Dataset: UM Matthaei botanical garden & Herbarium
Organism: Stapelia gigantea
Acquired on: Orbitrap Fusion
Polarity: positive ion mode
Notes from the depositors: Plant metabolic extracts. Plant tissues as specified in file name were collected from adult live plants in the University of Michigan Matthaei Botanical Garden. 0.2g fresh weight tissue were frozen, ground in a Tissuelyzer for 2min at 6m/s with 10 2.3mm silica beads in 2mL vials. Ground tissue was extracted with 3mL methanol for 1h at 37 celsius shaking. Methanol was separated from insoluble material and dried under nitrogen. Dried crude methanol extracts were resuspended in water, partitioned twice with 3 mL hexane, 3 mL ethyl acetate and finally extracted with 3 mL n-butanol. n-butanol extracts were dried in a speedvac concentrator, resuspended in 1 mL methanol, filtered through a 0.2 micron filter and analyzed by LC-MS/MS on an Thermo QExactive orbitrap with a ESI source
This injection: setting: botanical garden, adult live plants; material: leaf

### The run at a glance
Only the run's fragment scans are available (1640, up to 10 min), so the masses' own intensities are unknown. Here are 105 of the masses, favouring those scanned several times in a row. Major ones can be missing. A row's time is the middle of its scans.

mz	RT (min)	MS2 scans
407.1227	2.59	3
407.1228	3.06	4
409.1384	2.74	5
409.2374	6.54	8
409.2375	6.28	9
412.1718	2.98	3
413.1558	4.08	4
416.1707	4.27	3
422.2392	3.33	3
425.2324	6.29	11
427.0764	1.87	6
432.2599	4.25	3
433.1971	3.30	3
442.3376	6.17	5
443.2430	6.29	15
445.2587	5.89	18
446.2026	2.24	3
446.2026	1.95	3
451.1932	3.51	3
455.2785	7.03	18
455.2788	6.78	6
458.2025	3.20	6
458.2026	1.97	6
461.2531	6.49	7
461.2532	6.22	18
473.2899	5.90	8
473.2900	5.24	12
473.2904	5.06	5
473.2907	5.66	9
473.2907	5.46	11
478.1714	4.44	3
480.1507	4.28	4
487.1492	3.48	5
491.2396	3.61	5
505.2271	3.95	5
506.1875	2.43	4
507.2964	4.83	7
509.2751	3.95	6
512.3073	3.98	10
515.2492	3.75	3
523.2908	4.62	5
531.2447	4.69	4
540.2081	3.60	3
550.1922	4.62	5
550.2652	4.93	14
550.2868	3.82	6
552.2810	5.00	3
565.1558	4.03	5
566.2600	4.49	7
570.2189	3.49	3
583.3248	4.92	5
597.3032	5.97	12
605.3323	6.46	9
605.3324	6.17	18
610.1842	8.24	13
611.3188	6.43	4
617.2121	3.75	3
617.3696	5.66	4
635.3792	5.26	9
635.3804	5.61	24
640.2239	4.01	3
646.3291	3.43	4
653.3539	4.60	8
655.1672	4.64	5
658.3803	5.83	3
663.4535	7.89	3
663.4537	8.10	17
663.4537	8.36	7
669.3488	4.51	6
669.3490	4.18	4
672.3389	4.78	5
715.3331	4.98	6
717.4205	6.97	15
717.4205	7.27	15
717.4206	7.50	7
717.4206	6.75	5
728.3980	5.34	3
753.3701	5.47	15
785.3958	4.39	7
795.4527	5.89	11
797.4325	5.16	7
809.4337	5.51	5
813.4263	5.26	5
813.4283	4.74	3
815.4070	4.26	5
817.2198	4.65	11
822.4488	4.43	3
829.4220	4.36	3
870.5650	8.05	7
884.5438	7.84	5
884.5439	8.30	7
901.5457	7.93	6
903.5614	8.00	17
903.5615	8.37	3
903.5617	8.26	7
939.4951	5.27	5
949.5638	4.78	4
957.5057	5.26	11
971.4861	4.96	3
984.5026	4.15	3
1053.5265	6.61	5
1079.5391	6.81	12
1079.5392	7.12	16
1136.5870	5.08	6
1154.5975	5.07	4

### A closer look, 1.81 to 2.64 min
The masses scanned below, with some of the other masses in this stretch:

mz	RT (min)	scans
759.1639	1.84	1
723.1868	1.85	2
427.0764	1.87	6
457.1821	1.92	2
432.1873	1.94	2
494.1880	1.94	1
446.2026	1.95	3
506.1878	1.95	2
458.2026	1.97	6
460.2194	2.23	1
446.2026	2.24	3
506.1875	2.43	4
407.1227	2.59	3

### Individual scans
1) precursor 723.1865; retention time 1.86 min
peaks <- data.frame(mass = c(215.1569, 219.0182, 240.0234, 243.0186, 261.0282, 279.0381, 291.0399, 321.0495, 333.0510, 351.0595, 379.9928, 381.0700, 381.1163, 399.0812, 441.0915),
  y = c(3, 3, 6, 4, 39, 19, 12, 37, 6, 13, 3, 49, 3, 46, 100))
C23H39N4O20S+ fits the precursor's mass; [M+H]+ of C23H38N4O20S. Structure not assigned.
Annotated peaks: 279.0381: C6H15O10S+

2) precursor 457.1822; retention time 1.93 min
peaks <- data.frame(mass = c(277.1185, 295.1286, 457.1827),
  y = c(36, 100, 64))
Best ion formula, uncertain: C20H29N2O10+.
Annotated peaks: 457.1827: precursor; 295.1286: C14H19N2O5+; 277.1185: C14H17N2O4+

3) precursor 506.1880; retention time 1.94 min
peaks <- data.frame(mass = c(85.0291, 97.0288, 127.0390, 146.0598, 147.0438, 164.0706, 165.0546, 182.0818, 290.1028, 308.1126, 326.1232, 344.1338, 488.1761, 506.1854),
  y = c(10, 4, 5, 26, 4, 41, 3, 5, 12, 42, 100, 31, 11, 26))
The ion is C21H32NO13+.
Annotated peaks: 506.1854: precursor; 488.1761: C21H30NO12+ (loss of H2O); 344.1338: C15H22NO8+; 326.1232: C15H20NO7+; 308.1126: C15H18NO6+; 182.0818: C9H12NO3+; 164.0706: C9H10NO2+; 146.0598: C9H8NO+; 127.0390: C6H7O3+; 97.0288: C5H5O2+; 85.0291: C4H5O2+

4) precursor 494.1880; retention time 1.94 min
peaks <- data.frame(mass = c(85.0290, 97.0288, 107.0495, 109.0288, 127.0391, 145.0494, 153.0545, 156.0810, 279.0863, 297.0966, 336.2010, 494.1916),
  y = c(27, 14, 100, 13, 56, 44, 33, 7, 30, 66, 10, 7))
Level 3: related to the [M+NH4]+ ion of 6-O-(Phenylacetyl)-alpha-D-glucopyranosyl alpha-D-glucopyranoside, O=C(Cc1ccccc1)OCC1OC(OC2OC(CO)C(O)C(O)C2O)C(O)C(O)C1O, with +O (+15.9949 Da). That gives C20H28O13 ([M+NH4]+). Likely change: an extra oxygen (hydroxylated or oxidized form).
Annotated peaks: 494.1916: precursor; 297.0966: C14H17O7+; 156.0810: C11H10N+; 153.0545: C8H9O3+; 145.0494: C6H9O4+; 127.0391: C6H7O3+; 109.0288: C6H5O2+; 107.0495: C7H7O+; 97.0288: C5H5O2+; 85.0290: C4H5O2+

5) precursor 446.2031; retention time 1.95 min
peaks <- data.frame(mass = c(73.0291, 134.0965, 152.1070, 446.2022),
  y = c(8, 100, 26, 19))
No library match. Tentative formulas, best first: C20H32NO10+, score 0.67. Top candidate: [M+NH4]+ of C20H28O10. If C20H32NO10+: fragment formulas: 152.1070 C9H14NO+, 73.0291 C3H5O2+.

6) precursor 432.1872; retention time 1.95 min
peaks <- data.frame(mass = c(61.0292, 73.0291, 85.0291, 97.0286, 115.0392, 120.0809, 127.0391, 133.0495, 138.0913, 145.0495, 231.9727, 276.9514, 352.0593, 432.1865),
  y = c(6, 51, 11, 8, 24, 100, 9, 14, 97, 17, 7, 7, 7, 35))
Ion C19H30NO10+, likely [M+H]+ of C19H29NO10; structure open.
Chance of each structure for C19H29NO10 [M+H]+: NCCc1ccc(OC2OC(COC3OCC(O)C(O)C3O)C(O)C(O)C2O)cc1, p=7%; Nc1ccc(CCOC2OC(COC3OCC(O)C(O)C3O)C(O)C(O)C2O)cc1 (in silico), p=4%; none of these, p=89%
Annotated peaks: 432.1865: precursor; 145.0495: C6H9O4+; 138.0913: C8H12NO+; 133.0495: C5H9O4+; 127.0391: C6H7O3+; 120.0809: C8H10N+; 115.0392: C5H7O3+; 97.0286: C5H5O2+; 85.0291: C4H5O2+; 73.0291: C3H5O2+; 61.0292: C2H5O2+

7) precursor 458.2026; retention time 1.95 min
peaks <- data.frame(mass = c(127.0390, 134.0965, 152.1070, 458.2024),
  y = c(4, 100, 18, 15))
Best ion formula, uncertain: C21H32NO10+.
Annotated peaks: 458.2024: precursor; 152.1070: C9H14NO+; 134.0965: C9H12N+; 127.0390: C6H7O3+

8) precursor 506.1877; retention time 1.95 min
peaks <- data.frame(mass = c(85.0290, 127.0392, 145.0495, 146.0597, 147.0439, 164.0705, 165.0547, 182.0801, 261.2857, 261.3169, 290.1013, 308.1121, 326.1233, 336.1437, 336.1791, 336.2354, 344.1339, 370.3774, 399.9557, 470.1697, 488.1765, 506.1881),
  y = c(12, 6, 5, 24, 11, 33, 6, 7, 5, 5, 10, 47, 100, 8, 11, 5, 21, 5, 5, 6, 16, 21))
The ion is C21H32NO13+.
Annotated peaks: 506.1881: precursor; 488.1765: C21H30NO12+ (loss of H2O); 344.1339: C15H22NO8+; 336.1791: C18H26NO5+; 336.1437: C17H22NO6+; 326.1233: C15H20NO7+; 308.1121: C15H18NO6+; 290.1013: C12H18O8+•; 165.0547: C9H9O3+; 164.0705: C9H10NO2+; 147.0439: C9H7O2+; 146.0597: C9H8NO+; 145.0495: C6H9O4+; 127.0392: C6H7O3+; 85.0290: C4H5O2+

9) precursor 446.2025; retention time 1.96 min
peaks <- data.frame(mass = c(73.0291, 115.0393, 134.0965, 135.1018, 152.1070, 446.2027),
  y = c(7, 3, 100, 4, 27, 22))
Best ion formula, uncertain: C20H32NO10+. Another ion of the same compound would help confirm this.
Annotated peaks: 446.2027: precursor; 152.1070: C9H14NO+; 134.0965: C9H12N+; 73.0291: C3H5O2+

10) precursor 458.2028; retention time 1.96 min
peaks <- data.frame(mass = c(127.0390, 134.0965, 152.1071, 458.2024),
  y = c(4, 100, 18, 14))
Best ion formula, uncertain: C21H32NO10+.
Annotated peaks: 458.2024: precursor; 152.1071: C9H14NO+; 134.0965: C9H12N+; 127.0390: C6H7O3+

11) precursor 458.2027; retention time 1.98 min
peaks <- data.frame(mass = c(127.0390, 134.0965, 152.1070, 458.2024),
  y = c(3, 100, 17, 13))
Best ion formula, uncertain: C21H32NO10+.
Annotated peaks: 458.2024: precursor; 152.1070: C9H14NO+; 134.0965: C9H12N+

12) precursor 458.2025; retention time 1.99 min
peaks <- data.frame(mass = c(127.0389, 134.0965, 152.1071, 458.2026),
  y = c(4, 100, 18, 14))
Best ion formula, uncertain: C21H32NO10+.
Annotated peaks: 458.2026: precursor; 152.1071: C9H14NO+; 134.0965: C9H12N+

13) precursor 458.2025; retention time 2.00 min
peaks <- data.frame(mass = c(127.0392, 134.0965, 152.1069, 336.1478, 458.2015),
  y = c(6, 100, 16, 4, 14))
Ion C21H32NO10+, likely [M+H]+ of C21H31NO10; structure open.
Chance of each structure for C21H31NO10 [M+H]+: CCc1ccc(CCOC2OC(COC(=O)CC(C)(O)CC(=O)O)C(O)C(O)C2O)nc1 (in silico), p=17%; none of these, p=83%
Annotated peaks: 458.2015: precursor; 152.1069: C9H14NO+; 134.0965: C9H12N+; 127.0392: C6H7O3+

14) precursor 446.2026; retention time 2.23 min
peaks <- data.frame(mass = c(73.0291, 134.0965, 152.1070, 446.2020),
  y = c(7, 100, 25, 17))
Best ion formula, uncertain: C20H32NO10+. Another ion of the same compound would help confirm this.
Annotated peaks: 446.2020: precursor; 152.1070: C9H14NO+; 134.0965: C9H12N+; 73.0291: C3H5O2+

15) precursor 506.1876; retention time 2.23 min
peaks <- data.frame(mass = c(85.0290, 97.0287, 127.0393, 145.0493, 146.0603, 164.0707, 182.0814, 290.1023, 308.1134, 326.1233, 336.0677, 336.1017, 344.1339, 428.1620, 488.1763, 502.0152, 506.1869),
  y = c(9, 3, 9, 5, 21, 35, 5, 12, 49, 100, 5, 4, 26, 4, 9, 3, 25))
Ion C21H32NO13+, likely [M+H]+ of C21H31NO13; structure open.
Annotated peaks: 506.1869: precursor; 488.1763: C21H30NO12+ (loss of H2O); 344.1339: C15H22NO8+; 326.1233: C15H20NO7+; 308.1134: C15H18NO6+; 182.0814: C9H12NO3+; 164.0707: C9H10NO2+; 146.0603: C9H8NO+; 145.0493: C6H9O4+; 127.0393: C6H7O3+; 85.0290: C4H5O2+

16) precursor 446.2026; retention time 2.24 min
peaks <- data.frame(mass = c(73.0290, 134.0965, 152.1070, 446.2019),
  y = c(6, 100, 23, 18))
Best ion formula, uncertain: C20H32NO10+. Another ion of the same compound would help confirm this.
Annotated peaks: 446.2019: precursor; 152.1070: C9H14NO+; 134.0965: C9H12N+; 73.0290: C3H5O2+

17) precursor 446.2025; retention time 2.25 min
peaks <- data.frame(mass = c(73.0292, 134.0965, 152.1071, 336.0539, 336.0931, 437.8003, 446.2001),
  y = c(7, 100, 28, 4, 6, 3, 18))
Best ion formula, uncertain: C20H32NO10+. Another ion of the same compound would help confirm this.
Annotated peaks: 446.2001: precursor; 336.0931: C12H18NO10+; 152.1071: C9H14NO+; 134.0965: C9H12N+; 73.0292: C3H5O2+

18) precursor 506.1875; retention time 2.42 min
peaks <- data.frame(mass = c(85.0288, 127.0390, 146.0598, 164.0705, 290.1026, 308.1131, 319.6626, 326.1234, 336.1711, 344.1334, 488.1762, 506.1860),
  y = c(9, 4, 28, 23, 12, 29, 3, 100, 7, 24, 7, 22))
Ion C21H32NO13+, likely [M+H]+ of C21H31NO13; structure open.
Annotated peaks: 506.1860: precursor; 488.1762: C21H30NO12+ (loss of H2O); 344.1334: C15H22NO8+; 326.1234: C15H20NO7+; 308.1131: C15H18NO6+; 164.0705: C9H10NO2+; 146.0598: C9H8NO+; 85.0288: C4H5O2+

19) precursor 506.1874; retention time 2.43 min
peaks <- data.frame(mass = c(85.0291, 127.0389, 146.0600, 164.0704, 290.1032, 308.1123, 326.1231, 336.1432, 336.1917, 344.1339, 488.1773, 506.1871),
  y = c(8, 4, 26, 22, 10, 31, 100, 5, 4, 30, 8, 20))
Ion C21H32NO13+, likely [M+H]+ of C21H31NO13; structure open.
Annotated peaks: 506.1871: precursor; 488.1773: C21H30NO12+ (loss of H2O); 344.1339: C15H22NO8+; 336.1432: C17H22NO6+; 326.1231: C15H20NO7+; 308.1123: C15H18NO6+; 164.0704: C9H10NO2+; 146.0600: C9H8NO+; 127.0389: C6H7O3+; 85.0291: C4H5O2+

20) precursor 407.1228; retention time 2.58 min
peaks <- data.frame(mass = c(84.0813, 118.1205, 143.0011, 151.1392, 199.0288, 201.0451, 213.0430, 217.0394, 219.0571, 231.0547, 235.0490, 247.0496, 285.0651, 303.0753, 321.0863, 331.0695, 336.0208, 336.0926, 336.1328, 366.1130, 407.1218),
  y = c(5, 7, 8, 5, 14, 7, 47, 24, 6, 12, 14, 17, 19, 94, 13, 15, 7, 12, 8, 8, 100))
Reads as metal adduct ion.

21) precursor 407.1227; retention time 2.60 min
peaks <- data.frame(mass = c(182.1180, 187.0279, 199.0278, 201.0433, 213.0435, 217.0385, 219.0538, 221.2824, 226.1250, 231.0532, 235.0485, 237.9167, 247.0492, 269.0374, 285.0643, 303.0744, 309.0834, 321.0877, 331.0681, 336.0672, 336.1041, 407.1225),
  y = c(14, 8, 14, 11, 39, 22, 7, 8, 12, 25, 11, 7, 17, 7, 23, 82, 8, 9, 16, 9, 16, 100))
Reads as metal adduct ion.

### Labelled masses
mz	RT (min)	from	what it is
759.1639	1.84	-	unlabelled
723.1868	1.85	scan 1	probably C23H38N4O20S [M+H]+
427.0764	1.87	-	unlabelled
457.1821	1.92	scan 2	tentatively C20H29N2O10+
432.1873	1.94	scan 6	probably C19H29NO10 [M+H]+
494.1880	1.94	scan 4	probably C20H28O13 [M+NH4]+
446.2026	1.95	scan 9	tentatively C20H32NO10+
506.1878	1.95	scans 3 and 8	C21H32NO13+
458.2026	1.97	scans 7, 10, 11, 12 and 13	probably C21H31NO10 [M+H]+
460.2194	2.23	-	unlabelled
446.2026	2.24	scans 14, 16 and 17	tentatively C20H32NO10+
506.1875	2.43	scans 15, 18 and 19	probably C21H31NO13 [M+H]+
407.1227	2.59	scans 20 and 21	probably a metal adduct ion